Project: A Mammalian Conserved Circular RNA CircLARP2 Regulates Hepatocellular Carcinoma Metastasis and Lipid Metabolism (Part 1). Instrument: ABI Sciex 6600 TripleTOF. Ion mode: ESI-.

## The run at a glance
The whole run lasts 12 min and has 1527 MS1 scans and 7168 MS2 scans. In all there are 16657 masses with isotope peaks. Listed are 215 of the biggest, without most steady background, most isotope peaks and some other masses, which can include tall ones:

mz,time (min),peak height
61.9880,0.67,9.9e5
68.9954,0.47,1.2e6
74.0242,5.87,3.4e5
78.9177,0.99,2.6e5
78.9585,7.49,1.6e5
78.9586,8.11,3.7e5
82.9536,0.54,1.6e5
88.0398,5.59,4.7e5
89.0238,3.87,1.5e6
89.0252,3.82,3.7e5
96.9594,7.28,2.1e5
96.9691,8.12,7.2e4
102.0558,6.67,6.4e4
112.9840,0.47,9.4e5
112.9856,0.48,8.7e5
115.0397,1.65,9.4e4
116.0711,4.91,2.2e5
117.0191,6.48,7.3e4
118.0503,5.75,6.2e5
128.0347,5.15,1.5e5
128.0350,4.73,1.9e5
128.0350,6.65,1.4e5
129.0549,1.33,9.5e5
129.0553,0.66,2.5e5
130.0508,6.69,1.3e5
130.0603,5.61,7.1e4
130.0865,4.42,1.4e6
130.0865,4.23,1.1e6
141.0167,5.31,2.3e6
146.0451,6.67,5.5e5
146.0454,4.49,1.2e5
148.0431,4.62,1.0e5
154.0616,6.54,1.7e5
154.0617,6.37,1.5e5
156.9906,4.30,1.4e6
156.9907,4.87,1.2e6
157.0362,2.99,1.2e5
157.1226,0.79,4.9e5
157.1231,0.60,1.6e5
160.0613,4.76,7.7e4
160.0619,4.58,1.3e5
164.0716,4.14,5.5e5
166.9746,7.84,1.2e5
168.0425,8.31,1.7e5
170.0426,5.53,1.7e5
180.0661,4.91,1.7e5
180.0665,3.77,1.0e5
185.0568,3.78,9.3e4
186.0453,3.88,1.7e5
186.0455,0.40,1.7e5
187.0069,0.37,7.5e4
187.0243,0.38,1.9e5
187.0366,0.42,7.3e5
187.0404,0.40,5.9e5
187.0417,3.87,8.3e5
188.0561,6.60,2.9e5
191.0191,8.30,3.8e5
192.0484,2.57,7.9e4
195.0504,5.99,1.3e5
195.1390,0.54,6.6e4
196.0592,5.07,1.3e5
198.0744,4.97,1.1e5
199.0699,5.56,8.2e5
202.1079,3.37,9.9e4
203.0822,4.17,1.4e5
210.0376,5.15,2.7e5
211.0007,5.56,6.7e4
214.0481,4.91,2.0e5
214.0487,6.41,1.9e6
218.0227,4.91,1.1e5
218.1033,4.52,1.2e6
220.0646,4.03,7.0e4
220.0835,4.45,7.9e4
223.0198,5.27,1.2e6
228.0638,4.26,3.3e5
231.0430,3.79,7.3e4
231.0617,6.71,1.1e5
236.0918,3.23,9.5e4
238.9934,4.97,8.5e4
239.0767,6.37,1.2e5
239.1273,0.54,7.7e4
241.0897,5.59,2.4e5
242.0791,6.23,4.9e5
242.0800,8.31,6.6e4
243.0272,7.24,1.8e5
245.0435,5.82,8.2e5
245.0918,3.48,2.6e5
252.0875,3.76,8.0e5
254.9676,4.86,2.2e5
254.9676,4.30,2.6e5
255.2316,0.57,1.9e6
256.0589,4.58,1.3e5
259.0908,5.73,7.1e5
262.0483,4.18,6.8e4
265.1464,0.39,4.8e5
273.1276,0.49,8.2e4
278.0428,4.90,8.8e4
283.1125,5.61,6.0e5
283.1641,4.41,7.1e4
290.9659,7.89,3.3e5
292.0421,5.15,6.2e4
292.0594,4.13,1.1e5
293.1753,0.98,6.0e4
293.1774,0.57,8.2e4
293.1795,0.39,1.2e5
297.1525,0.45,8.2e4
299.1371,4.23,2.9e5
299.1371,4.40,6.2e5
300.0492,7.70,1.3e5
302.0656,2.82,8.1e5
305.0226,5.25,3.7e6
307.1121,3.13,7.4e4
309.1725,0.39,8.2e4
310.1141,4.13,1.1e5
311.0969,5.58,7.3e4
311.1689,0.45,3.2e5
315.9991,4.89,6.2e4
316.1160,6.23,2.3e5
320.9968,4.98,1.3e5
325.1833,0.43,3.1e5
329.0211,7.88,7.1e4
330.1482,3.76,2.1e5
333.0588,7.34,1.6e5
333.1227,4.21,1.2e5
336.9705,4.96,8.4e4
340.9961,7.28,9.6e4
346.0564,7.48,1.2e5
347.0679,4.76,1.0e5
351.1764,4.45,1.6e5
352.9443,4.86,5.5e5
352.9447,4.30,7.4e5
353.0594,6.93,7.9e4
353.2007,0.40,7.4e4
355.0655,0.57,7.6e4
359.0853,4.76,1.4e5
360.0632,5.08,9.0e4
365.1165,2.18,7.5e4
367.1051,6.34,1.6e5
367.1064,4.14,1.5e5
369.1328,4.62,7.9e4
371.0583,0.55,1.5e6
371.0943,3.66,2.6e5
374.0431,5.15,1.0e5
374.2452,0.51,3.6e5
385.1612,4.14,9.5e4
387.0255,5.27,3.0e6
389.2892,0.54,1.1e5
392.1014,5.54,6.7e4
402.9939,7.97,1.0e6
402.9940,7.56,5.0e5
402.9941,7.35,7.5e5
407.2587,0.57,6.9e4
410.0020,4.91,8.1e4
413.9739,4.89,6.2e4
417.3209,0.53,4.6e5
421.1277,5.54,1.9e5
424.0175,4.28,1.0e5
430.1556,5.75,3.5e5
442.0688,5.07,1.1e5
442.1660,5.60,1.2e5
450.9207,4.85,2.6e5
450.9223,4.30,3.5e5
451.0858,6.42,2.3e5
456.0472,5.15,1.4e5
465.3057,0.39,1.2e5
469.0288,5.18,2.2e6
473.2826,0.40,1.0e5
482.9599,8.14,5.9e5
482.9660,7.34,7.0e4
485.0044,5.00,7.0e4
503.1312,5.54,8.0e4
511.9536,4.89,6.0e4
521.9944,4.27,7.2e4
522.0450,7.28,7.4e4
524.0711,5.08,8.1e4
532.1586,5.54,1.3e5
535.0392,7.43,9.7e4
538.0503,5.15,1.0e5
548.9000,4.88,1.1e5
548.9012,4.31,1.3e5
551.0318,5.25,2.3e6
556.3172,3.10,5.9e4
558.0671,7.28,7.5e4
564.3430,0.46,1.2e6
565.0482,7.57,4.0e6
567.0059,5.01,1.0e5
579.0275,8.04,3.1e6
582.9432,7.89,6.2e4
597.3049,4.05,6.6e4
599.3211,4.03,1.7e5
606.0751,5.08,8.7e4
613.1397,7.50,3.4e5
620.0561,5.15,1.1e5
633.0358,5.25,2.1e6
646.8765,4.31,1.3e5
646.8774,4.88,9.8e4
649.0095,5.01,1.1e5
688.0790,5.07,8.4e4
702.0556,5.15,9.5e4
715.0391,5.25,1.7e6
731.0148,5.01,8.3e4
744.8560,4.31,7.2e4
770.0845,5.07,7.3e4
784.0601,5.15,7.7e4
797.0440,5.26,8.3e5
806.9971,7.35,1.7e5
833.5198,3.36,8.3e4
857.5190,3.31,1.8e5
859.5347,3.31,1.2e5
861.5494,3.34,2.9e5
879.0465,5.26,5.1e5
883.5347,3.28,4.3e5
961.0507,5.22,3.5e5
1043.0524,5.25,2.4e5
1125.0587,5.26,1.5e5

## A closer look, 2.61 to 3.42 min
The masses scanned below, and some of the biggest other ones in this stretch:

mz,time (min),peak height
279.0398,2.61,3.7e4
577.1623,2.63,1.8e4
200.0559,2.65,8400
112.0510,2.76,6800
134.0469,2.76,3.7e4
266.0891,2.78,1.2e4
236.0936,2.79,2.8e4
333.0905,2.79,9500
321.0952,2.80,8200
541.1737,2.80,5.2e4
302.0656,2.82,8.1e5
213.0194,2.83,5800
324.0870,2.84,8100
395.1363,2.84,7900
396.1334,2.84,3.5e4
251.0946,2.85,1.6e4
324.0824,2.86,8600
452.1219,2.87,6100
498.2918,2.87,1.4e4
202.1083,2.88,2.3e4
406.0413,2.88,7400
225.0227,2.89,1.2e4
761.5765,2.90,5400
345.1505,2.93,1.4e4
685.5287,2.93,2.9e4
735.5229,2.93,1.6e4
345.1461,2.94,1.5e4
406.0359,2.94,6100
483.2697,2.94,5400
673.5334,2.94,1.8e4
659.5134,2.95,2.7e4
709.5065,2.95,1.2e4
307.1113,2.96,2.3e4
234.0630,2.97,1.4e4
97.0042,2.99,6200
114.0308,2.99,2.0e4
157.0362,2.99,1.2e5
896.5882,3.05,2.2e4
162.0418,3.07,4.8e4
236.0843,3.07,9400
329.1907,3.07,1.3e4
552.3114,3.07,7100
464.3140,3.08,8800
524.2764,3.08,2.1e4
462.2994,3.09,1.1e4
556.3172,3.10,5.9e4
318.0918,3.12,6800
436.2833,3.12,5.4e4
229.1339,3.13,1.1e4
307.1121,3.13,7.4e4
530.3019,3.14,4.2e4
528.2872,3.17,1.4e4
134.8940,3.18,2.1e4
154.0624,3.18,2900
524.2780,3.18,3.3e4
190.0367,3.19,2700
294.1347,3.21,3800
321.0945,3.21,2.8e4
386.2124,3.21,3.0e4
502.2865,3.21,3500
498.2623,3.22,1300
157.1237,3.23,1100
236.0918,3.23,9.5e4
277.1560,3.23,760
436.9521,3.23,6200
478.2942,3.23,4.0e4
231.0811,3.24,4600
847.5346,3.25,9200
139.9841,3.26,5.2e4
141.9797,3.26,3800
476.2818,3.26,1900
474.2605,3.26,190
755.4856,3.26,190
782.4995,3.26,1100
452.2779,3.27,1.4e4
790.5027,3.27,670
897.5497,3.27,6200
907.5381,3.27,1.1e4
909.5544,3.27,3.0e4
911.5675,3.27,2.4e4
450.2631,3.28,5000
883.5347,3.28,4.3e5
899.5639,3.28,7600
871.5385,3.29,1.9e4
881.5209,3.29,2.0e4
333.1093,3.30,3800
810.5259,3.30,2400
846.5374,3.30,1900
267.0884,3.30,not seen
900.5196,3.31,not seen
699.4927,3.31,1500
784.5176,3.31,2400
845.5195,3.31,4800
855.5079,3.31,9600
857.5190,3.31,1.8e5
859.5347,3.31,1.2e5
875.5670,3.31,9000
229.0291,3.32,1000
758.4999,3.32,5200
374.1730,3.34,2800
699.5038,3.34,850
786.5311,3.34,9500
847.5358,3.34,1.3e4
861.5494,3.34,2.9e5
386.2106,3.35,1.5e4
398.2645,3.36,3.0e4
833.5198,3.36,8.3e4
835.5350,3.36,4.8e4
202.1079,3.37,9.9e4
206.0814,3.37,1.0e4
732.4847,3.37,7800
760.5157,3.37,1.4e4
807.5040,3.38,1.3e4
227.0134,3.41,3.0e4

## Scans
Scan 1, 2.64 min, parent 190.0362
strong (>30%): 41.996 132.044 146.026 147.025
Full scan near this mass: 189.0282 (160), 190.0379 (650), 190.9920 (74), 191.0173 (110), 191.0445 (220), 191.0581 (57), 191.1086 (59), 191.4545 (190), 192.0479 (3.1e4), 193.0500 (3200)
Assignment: Best ion formula, uncertain: C7H4N5O2-. A better scan would help confirm this. Much of the strong signal is not assigned to this ion.

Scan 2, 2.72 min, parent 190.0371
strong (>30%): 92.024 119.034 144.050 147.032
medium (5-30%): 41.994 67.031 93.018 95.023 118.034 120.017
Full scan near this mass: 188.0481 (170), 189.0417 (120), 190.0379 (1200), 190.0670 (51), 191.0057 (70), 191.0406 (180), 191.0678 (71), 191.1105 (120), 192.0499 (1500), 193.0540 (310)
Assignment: Best ion formula, uncertain: C7H4N5O2-. A better scan would help confirm this. Much of the strong signal is not assigned to this ion.

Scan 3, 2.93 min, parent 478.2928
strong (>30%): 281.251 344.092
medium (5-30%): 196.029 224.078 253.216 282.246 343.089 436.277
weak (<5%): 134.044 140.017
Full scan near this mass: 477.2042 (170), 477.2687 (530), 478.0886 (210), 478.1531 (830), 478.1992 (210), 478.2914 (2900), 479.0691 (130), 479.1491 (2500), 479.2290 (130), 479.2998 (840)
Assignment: Lipid: LPE 18:1 (C23H46NO7P, [M-H]-).
Assigned peaks: 253.216 C16H29O2-

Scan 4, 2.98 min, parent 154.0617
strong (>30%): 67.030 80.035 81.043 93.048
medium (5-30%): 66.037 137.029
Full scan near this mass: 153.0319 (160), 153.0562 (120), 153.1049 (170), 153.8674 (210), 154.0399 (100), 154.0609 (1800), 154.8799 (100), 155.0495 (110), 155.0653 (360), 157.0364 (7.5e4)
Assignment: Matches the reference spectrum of histidine. Formula C6H9N3O2, ion [M-H]-, structure NC(Cc1cnc[nH]1)C(=O)O.
Assigned peaks: 67.030 C3H3N2-

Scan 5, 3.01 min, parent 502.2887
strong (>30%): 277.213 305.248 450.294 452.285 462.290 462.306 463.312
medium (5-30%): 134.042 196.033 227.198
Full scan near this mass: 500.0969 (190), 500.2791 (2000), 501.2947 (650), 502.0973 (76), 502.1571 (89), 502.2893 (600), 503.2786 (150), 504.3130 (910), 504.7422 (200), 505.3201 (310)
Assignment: Best ion formula, uncertain: C23H46NNaO7P-. This ion alone may not settle the call.

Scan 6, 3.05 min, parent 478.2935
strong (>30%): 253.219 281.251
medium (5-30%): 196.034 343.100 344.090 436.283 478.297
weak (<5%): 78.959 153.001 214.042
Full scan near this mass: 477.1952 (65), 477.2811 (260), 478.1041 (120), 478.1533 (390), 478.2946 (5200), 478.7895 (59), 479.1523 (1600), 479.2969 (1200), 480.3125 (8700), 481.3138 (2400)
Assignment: Ion formula C23H45NO7P-; adduct and structure open.

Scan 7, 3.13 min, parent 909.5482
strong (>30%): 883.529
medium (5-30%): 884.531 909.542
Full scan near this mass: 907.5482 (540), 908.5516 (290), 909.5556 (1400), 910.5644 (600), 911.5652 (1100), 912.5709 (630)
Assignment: Best ion formula, uncertain: C49H82O13P-. A better scan would help confirm this.
Assigned peaks: 909.542 C49H82O13P- (precursor); 883.529 C47H80O13P-

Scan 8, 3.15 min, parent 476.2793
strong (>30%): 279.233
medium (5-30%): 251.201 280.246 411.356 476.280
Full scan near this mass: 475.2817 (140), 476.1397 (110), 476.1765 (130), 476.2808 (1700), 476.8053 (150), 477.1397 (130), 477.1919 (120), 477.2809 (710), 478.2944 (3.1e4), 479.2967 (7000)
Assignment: Tentatively the lipid LPE 18:2 (C23H44NO7P, [M-H]-).
Assigned peaks: 476.280 C23H43NO7P- (precursor); 279.233 C18H31O2-; 251.201 C16H27O2-

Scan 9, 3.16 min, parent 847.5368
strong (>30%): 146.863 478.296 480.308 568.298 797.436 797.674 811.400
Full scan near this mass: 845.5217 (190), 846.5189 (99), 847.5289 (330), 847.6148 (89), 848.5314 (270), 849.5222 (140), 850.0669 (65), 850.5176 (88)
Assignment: Best ion formula, uncertain: C44H80O13P-. A better scan would help confirm this.

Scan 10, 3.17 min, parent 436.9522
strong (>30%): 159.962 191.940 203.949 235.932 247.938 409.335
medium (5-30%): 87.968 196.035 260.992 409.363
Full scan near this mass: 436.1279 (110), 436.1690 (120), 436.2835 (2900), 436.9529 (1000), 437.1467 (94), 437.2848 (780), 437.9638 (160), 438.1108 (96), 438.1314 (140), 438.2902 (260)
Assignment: Reads as inorganic or metal-containing ion. The spectrum may be mixed.

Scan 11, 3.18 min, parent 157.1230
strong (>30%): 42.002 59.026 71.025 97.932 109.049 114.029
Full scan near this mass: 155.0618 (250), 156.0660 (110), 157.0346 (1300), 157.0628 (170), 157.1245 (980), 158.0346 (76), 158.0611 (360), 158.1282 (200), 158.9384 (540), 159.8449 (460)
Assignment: C9H17O2-; most likely C9H18O2 as [M-H]-. No structure assigned. Much of the strong signal is not assigned to this ion. The spectrum may be mixed.

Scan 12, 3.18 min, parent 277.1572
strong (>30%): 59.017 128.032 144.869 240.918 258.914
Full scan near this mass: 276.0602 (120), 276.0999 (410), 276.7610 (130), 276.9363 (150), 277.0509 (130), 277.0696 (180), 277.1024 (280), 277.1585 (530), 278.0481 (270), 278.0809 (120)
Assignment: Ion formula C15H21N2O3-; adduct and structure open. A better scan would help confirm this. Much of the strong signal is not assigned to this ion. The spectrum may be mixed.

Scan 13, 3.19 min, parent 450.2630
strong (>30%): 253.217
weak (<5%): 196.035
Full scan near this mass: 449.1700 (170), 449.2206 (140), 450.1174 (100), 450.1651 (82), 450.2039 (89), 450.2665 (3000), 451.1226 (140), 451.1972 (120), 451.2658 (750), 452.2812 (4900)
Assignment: Tentatively the lipid LPE 16:1 (C21H42NO7P, [M-H]-).
Assigned peaks: 253.217 C16H29O2-

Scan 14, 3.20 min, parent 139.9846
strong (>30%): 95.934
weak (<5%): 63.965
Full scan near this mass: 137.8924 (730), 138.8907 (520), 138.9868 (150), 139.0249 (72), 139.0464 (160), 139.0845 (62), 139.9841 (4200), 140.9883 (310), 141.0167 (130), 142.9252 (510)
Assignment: C2H6NO2S2-; most likely C2H7NO2S2 as [M-H]-. No structure assigned. A better scan would help confirm this.
Possible structures for C2H7NO2S2 [M-H]- (probability): [hydroxysulfonothioyl(methyl)amino]methane, CN(C)S(=O)(O)=S, p=0.46; Thiotaurine, NCCS(=O)(O)=S, p=0.11; (hydroxysulfonothioylamino)ethane, CCNS(=O)(O)=S, p=0.04; other, p=0.39

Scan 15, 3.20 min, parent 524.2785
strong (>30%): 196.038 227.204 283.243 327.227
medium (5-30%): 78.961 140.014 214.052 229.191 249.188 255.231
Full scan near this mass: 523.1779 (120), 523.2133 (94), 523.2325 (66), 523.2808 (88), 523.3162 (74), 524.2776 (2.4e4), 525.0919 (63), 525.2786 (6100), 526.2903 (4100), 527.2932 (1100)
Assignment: Tentatively the lipid LPE 22:6 (C27H44NO7P, [M-H]-). A better scan would help confirm this.
Assigned peaks: 283.243 C21H31-; 255.231 C16H31O2-; 249.188 C16H25O2-; 214.052 C12H8NO3-

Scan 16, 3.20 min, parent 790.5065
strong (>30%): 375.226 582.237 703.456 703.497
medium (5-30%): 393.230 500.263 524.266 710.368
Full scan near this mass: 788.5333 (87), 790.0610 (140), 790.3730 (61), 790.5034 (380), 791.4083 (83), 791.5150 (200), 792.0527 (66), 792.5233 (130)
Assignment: Ion formula C44H73NO9P-; adduct and structure open. A better scan would help confirm this. The spectrum may be mixed.

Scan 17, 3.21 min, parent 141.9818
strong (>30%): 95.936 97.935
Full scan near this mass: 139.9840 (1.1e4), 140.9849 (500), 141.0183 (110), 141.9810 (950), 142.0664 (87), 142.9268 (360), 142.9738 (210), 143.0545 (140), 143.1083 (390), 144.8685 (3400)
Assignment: Best ion formula, uncertain: C2H6NO2S2-. What was isolated is the M+2 isotope of that ion.

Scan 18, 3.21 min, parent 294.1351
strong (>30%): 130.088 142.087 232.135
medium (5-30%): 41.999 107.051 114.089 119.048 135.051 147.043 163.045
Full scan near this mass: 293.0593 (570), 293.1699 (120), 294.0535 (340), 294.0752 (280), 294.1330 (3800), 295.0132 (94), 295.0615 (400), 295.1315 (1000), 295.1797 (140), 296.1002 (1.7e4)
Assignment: C15H20NO5-; most likely C15H21NO5 as [M-H]-. No structure assigned. Class: Carboxylic acids and derivatives.
Assigned peaks: 232.135 C14H18NO2-; 142.087 C7H12NO2-; 130.088 C6H12NO2-; 107.051 C7H7O-; 41.999 CNO-
Possible structures for C15H21NO5 [M-H]- (probability): CC(C)CC(NC(Cc1ccc(O)cc1)C(=O)O)C(=O)O, p=0.11; CCC(C)C(NC(Cc1ccc(O)cc1)C(=O)O)C(=O)O, p=0.05; other, p=0.84

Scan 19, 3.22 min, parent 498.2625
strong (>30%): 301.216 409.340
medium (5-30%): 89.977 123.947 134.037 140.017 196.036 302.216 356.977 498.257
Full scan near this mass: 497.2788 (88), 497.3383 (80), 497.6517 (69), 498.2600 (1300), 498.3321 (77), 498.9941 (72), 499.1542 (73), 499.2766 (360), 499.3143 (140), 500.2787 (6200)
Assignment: Comes out with scan 8, and together they fit one molecule, C23H44NO7P, as [M-H]- there and [M+Na-2H]- here. Without that clue: lysophosphatidylethanolamine; LPE 20:5; C25H42NO7P; [M-H]-.
Assigned peaks: 498.257 C25H41NO7P- (precursor); 301.216 C20H29O2-; 196.036 C5H11NO5P-

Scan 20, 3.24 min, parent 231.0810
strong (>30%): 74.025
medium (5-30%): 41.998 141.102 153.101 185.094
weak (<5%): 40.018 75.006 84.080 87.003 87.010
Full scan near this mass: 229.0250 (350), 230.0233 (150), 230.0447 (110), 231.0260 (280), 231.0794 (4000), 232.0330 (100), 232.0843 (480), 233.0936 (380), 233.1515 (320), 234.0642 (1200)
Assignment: C9H15N2O3S-; most likely C9H16N2O3S as [M-H]-. No structure assigned. Class: Carboxylic acids and derivatives.
Assigned peaks: 185.094 C8H13N2O3-; 141.102 C7H13N2O-; 74.025 C2H4NO2-; 41.998 CNO-
Possible structures for C9H16N2O3S [M-H]- (probability): CCCC1NC(C(=O)NCC(=O)O)CS1 (in silico), p=0.09; CC(C)C1NC(C(=O)NCC(=O)O)CS1 (in silico), p=0.05; CC1NC(C(=O)NCC(=O)O)C(C)(C)S1 (in silico), p=0.03; other, p=0.83

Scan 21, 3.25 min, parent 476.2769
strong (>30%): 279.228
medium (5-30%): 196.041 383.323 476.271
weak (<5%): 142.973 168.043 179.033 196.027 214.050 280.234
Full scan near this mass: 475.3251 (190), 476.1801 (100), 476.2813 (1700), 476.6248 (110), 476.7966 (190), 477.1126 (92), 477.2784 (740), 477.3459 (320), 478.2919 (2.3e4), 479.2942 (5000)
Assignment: Best ion formula, uncertain: C23H43NO7P-. A better scan would help confirm this.

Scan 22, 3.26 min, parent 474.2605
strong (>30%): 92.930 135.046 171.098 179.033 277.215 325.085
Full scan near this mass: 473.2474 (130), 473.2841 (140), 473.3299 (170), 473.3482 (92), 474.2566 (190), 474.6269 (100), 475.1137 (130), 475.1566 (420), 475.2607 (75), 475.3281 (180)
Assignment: Likely the lipid LPE 16:0 (C21H44NO7P, [M+Na-2H]-). This ion alone may not settle the call. The spectrum may be mixed.
Assigned peaks: 135.046 C8H7O2-

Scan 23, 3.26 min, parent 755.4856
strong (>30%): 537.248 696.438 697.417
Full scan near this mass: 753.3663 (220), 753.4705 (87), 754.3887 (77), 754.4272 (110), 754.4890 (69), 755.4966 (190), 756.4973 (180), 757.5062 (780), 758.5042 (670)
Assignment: Tentatively the lipid PA 36:4 (C39H69O8P, [M+CH3COO]-). This ion alone may not settle the call.

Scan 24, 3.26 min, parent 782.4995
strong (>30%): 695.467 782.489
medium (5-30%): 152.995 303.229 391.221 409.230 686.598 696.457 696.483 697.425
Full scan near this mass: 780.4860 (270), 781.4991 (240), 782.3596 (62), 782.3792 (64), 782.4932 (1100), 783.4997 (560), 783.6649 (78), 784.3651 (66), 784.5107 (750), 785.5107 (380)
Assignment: Likely the lipid PS 36:4 (C42H74NO10P, [M-H]-).
Assigned peaks: 782.489 C42H73NO10P- (precursor); 697.425 C41H62O7P-; 696.457 C38H67NO8P-; 152.995 C3H6O5P-

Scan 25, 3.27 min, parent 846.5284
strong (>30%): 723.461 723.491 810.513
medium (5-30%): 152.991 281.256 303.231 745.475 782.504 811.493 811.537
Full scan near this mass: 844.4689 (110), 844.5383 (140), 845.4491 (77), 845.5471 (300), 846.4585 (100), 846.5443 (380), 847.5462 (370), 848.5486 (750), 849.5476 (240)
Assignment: Best ion formula, uncertain: C44H78O13P-. What was isolated is the M+1 isotope of that ion.

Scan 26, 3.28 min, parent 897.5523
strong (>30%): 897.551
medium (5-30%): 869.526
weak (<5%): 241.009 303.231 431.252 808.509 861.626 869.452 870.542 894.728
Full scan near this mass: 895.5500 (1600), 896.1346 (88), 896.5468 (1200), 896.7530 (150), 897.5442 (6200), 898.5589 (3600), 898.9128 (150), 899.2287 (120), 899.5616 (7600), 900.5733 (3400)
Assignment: Best ion formula, uncertain: C46H83NaO13P-. This ion alone may not settle the call.

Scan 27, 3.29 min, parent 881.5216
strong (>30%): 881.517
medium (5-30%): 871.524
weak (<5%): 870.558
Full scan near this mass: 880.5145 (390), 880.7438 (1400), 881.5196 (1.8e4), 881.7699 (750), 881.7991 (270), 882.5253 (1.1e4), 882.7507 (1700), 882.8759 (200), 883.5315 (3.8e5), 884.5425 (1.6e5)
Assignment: Best ion formula, uncertain: C47H78O13P-. A better scan would help confirm this.

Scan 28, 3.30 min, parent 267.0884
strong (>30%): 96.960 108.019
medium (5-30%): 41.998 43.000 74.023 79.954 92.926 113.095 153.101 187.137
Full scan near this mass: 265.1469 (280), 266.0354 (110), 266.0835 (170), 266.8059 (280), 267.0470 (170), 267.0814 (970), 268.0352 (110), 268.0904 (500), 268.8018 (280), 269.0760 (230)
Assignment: Low-mass fragments fit 74.023 C2H4NO2-. No confident formula. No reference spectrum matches.

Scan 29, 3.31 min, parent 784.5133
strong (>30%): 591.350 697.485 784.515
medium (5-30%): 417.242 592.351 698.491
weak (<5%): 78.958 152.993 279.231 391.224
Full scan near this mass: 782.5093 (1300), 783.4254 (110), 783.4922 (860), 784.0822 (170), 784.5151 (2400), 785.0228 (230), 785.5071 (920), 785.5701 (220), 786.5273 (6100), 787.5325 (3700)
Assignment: C42H75NO10P-; most likely C42H76NO10P as [M-H]-. No structure assigned.

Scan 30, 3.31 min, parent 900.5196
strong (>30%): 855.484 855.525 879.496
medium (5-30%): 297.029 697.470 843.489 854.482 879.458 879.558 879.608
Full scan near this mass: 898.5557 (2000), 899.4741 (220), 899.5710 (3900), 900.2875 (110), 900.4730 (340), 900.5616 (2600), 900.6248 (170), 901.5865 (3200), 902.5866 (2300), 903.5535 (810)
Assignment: Tentatively the lipid PS 36:2 (C42H78NO10P, [M+CF3COO]-). This ion alone may not settle the call.
Assigned peaks: 855.525 C43H78F2O12P-; 854.482 C42H72F3NO11P-

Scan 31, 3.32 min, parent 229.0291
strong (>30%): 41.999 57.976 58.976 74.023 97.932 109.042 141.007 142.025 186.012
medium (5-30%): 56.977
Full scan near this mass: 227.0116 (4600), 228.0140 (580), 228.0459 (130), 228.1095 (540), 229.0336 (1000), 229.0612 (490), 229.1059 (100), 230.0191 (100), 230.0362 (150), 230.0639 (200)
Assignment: Best ion formula, uncertain: C8H9N2O4S-. A better scan would help confirm this.

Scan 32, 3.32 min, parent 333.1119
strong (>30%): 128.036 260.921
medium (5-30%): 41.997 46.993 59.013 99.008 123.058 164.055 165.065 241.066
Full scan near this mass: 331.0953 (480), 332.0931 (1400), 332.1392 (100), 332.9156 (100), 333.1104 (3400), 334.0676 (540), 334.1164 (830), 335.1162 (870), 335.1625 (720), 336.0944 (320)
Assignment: Low-mass fragments fit 99.008 C4H3O3-, 59.013 C2H3O2-. No confident formula. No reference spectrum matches.

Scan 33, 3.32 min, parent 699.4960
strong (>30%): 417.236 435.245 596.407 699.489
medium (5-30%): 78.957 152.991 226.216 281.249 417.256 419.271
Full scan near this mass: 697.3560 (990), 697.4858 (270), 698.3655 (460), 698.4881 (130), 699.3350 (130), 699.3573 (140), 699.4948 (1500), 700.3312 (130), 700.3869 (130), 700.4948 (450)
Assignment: Best ion formula, uncertain: C39H72O8P-. Much of the strong signal is not assigned to this ion.

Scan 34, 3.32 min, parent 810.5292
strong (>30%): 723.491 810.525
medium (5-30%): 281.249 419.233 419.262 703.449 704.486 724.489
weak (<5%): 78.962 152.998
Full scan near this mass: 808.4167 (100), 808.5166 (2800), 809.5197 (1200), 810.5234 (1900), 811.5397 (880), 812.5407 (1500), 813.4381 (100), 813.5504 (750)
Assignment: Ion formula C44H77NO10P-; adduct and structure open.

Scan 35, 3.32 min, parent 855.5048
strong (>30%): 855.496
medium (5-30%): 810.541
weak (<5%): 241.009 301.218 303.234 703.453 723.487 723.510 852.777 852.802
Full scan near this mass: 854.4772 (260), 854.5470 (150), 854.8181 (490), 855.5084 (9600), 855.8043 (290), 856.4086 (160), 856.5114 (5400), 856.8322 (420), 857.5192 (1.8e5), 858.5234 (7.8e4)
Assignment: Best ion formula, uncertain: C45H76O13P-.

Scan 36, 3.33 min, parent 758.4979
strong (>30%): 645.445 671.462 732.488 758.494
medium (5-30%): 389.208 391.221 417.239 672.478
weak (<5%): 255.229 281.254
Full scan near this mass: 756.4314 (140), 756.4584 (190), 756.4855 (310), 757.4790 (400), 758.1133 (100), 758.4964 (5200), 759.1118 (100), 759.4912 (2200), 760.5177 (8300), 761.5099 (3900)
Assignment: Likely the lipid PS 34:2 (C40H74NO10P, [M-H]-).
Assigned peaks: 758.494 C40H73NO10P- (precursor); 732.488 C38H71NO10P-; 671.462 C37H68O8P-; 417.239 C21H38O6P-; 389.208 C19H34O6P-

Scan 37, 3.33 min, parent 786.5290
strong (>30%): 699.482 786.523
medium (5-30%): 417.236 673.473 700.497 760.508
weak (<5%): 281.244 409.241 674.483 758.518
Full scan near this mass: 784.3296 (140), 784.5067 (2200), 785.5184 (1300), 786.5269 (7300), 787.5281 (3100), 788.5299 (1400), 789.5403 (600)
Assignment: Ion formula C42H77NO10P-; adduct and structure open.

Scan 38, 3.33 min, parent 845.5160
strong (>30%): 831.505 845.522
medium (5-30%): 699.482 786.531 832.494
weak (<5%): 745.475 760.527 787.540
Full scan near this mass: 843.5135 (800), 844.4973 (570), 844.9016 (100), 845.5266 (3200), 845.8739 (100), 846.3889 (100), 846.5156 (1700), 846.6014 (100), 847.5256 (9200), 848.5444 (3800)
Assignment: Tentatively the lipid PI 35:3 (C44H79O13P, [M-H]-). A better scan would help confirm this.
Assigned peaks: 845.522 C44H78O13P- (precursor); 831.505 C43H76O13P-

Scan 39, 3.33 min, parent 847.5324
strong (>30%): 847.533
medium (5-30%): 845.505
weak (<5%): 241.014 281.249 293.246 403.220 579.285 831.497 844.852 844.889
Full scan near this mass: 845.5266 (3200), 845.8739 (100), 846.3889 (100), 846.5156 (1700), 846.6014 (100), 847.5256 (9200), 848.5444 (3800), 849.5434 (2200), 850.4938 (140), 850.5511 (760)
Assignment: Best ion formula, uncertain: C44H80O13P-.

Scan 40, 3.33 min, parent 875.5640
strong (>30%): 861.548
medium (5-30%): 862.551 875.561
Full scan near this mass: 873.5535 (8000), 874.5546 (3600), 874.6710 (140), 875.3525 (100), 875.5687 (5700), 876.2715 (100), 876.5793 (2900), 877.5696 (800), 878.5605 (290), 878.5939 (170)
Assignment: Tentatively the lipid PI 37:2 (C46H85O13P, [M-H]-). A better scan would help confirm this.
Assigned peaks: 875.561 C46H84O13P- (precursor); 861.548 C45H82O13P-

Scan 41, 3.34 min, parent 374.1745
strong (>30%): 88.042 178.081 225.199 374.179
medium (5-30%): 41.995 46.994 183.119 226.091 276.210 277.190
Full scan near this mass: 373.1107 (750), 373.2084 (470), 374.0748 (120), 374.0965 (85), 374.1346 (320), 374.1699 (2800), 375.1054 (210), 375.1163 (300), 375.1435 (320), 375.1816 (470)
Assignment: C16H28N3O5S-; most likely C16H29N3O5S as [M-H]-. No structure assigned. A better scan would help confirm this.
Assigned peaks: 374.179 C16H28N3O5S- (precursor); 226.091 C11H16NO2S-; 225.199 C13H25N2O-; 183.119 C14H15-; 88.042 C3H6NO2-
Possible structures for C16H29N3O5S [M-H]- (probability): CSCCC(NC(C)=O)C(=O)NC(CC(C)C)C(=O)NC(C)C(=O)O (in silico), p=0.11; CCC(C)C(NC(=O)C(CCSC)NC(C)=O)C(=O)NC(C)C(=O)O (in silico), p=0.04; other, p=0.85

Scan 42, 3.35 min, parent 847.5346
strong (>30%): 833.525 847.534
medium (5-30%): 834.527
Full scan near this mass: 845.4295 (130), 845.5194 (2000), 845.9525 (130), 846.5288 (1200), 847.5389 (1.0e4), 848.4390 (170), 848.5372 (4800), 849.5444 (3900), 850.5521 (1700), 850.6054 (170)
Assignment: C44H80O13P-; most likely C44H81O13P as [M-H]-. No structure assigned. A better scan would help confirm this.
Assigned peaks: 847.534 C44H80O13P- (precursor); 833.525 C43H78O13P-

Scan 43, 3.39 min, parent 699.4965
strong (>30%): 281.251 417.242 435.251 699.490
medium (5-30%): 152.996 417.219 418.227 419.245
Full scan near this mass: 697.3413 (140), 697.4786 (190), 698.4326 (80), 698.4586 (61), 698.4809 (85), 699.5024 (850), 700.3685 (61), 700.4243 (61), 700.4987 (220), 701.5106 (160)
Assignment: Fragments are those of a phosphatidic acid. Mass fits PA 18:1_18:1, C39H73O8P, as [M-H]-.
Assigned peaks: 699.490 C39H72O8P- (precursor); 435.251 C21H40O7P-; 417.242 C21H38O6P-; 152.996 C3H6O5P-

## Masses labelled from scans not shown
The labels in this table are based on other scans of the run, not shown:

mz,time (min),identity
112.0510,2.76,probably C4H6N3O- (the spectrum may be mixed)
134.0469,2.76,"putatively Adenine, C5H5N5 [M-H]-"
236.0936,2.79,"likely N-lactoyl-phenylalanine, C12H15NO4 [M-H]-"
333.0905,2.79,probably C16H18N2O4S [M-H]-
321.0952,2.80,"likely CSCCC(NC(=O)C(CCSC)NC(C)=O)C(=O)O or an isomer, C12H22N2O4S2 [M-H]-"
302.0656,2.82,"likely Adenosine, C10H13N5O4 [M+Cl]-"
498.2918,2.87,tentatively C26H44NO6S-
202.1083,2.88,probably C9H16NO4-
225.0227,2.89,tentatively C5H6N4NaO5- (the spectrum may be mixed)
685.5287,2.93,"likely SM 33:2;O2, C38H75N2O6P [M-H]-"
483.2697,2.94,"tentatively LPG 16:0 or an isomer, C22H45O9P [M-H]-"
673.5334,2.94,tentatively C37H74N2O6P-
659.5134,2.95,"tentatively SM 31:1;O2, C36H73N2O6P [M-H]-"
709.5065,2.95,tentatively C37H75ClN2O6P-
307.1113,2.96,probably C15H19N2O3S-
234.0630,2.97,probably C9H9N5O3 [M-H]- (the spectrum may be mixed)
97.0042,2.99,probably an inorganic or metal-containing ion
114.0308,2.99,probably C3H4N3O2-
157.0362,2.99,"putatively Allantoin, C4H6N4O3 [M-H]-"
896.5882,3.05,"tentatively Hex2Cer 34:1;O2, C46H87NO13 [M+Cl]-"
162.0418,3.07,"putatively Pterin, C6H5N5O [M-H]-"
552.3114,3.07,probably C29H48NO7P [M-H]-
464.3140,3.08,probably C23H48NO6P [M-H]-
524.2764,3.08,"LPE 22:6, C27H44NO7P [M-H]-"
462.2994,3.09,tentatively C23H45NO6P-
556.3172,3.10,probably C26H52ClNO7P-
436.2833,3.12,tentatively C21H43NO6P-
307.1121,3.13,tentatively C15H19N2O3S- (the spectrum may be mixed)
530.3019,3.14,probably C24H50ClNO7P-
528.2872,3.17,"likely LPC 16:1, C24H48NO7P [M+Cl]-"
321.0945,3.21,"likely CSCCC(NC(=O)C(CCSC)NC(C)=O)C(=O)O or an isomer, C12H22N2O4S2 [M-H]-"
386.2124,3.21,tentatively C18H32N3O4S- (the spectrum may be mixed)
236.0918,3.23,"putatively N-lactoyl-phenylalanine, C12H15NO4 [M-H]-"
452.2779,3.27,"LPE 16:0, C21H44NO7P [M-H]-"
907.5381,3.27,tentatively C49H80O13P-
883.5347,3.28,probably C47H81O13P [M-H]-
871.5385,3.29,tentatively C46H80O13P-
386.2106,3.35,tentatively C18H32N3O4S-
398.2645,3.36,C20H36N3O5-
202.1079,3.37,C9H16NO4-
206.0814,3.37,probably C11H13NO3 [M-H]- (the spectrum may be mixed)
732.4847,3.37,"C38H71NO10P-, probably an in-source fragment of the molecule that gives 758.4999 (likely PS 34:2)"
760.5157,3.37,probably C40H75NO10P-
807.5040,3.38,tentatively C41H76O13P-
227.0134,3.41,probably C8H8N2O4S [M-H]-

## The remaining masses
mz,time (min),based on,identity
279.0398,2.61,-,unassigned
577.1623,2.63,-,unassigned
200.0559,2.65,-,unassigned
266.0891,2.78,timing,probably [M-H]- of the molecule that gives 302.0656 (likely Adenosine)
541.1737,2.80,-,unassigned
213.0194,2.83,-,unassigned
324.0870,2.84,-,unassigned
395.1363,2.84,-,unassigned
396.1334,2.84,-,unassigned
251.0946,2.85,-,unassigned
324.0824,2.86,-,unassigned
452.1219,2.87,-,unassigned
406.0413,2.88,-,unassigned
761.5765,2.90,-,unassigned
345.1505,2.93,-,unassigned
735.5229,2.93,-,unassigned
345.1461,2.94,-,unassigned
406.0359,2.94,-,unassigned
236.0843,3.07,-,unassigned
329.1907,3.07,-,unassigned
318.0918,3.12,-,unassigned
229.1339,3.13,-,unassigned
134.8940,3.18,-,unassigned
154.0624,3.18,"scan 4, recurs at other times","putatively histidine, C6H9N3O2 [M-H]- (perhaps background, or a peak's tail)"
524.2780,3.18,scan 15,"tentatively LPE 22:6, C27H44NO7P [M-H]-"
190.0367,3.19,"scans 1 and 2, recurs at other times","tentatively C7H4N5O2- (the spectrum may be mixed) (perhaps background, or a peak's tail)"
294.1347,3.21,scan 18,probably C15H21NO5 [M-H]-
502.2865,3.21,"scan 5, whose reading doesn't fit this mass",unassigned
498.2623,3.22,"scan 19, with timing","LPE 20:5, C25H42NO7P [M-H]-, though it may just be [M+Na-2H]- of the molecule that gives 476.2818 (tentatively LPE 18:2)"
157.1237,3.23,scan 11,probably C9H18O2 [M-H]- (the spectrum may be mixed)
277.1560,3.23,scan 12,probably C15H21N2O3- (the spectrum may be mixed)
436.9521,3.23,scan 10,probably an inorganic or metal-containing ion
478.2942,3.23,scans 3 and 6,"LPE 18:1, C23H46NO7P [M-H]-"
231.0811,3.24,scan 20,probably C9H16N2O3S [M-H]-
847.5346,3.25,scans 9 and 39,tentatively C44H80O13P-
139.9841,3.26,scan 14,probably C2H7NO2S2 [M-H]-
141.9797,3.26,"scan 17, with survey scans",probably an isotope peak of 139.9841
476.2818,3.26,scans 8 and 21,"tentatively LPE 18:2, C23H44NO7P [M-H]-"
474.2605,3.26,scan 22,"likely LPE 16:0, C21H44NO7P [M+Na-2H]- (the spectrum may be mixed)"
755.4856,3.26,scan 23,"tentatively PA 36:4, C39H69O8P [M+CH3COO]-"
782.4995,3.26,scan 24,"likely PS 36:4, C42H74NO10P [M-H]-"
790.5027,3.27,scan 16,probably C44H73NO9P- (the spectrum may be mixed)
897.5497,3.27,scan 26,tentatively C46H83NaO13P-
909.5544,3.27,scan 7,tentatively C49H82O13P-
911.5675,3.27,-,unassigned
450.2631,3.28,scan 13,"tentatively LPE 16:1, C21H42NO7P [M-H]-"
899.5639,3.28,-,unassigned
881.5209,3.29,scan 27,tentatively C47H78O13P-
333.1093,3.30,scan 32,unassigned
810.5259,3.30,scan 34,probably C44H77NO10P-
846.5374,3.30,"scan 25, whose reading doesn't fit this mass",unassigned
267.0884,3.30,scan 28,unassigned
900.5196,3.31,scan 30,"tentatively PS 36:2, C42H78NO10P [M+CF3COO]- (not in the survey scan, so doubtful)"
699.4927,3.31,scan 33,tentatively C39H72O8P- (the spectrum may be mixed)
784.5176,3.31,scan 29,probably C42H76NO10P [M-H]-
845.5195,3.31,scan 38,"tentatively PI 35:3, C44H79O13P [M-H]-"
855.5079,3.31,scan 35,tentatively C45H76O13P-
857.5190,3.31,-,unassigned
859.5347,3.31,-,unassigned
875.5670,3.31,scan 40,"tentatively PI 37:2, C46H85O13P [M-H]-"
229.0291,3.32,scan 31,tentatively C8H9N2O4S-
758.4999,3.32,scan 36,"likely PS 34:2, C40H74NO10P [M-H]-"
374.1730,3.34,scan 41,probably C16H29N3O5S [M-H]-
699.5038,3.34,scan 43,"PA 18:1_18:1, C39H73O8P [M-H]-"
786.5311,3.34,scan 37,probably C42H77NO10P-
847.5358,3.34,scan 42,probably C44H81O13P [M-H]-
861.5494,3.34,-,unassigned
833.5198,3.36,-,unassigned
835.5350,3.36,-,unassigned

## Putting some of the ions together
- At 2.82 min, 2 masses probably come from one molecule, likely Adenosine (C10H13N5O4): 302.0656 [M+Cl]- and 266.0891 [M-H]-.
- At 3.32 min, 2 masses probably come from one molecule, likely PS 34:2 (C40H74NO10P): 758.4999 [M-H]- and 732.4847 fragment.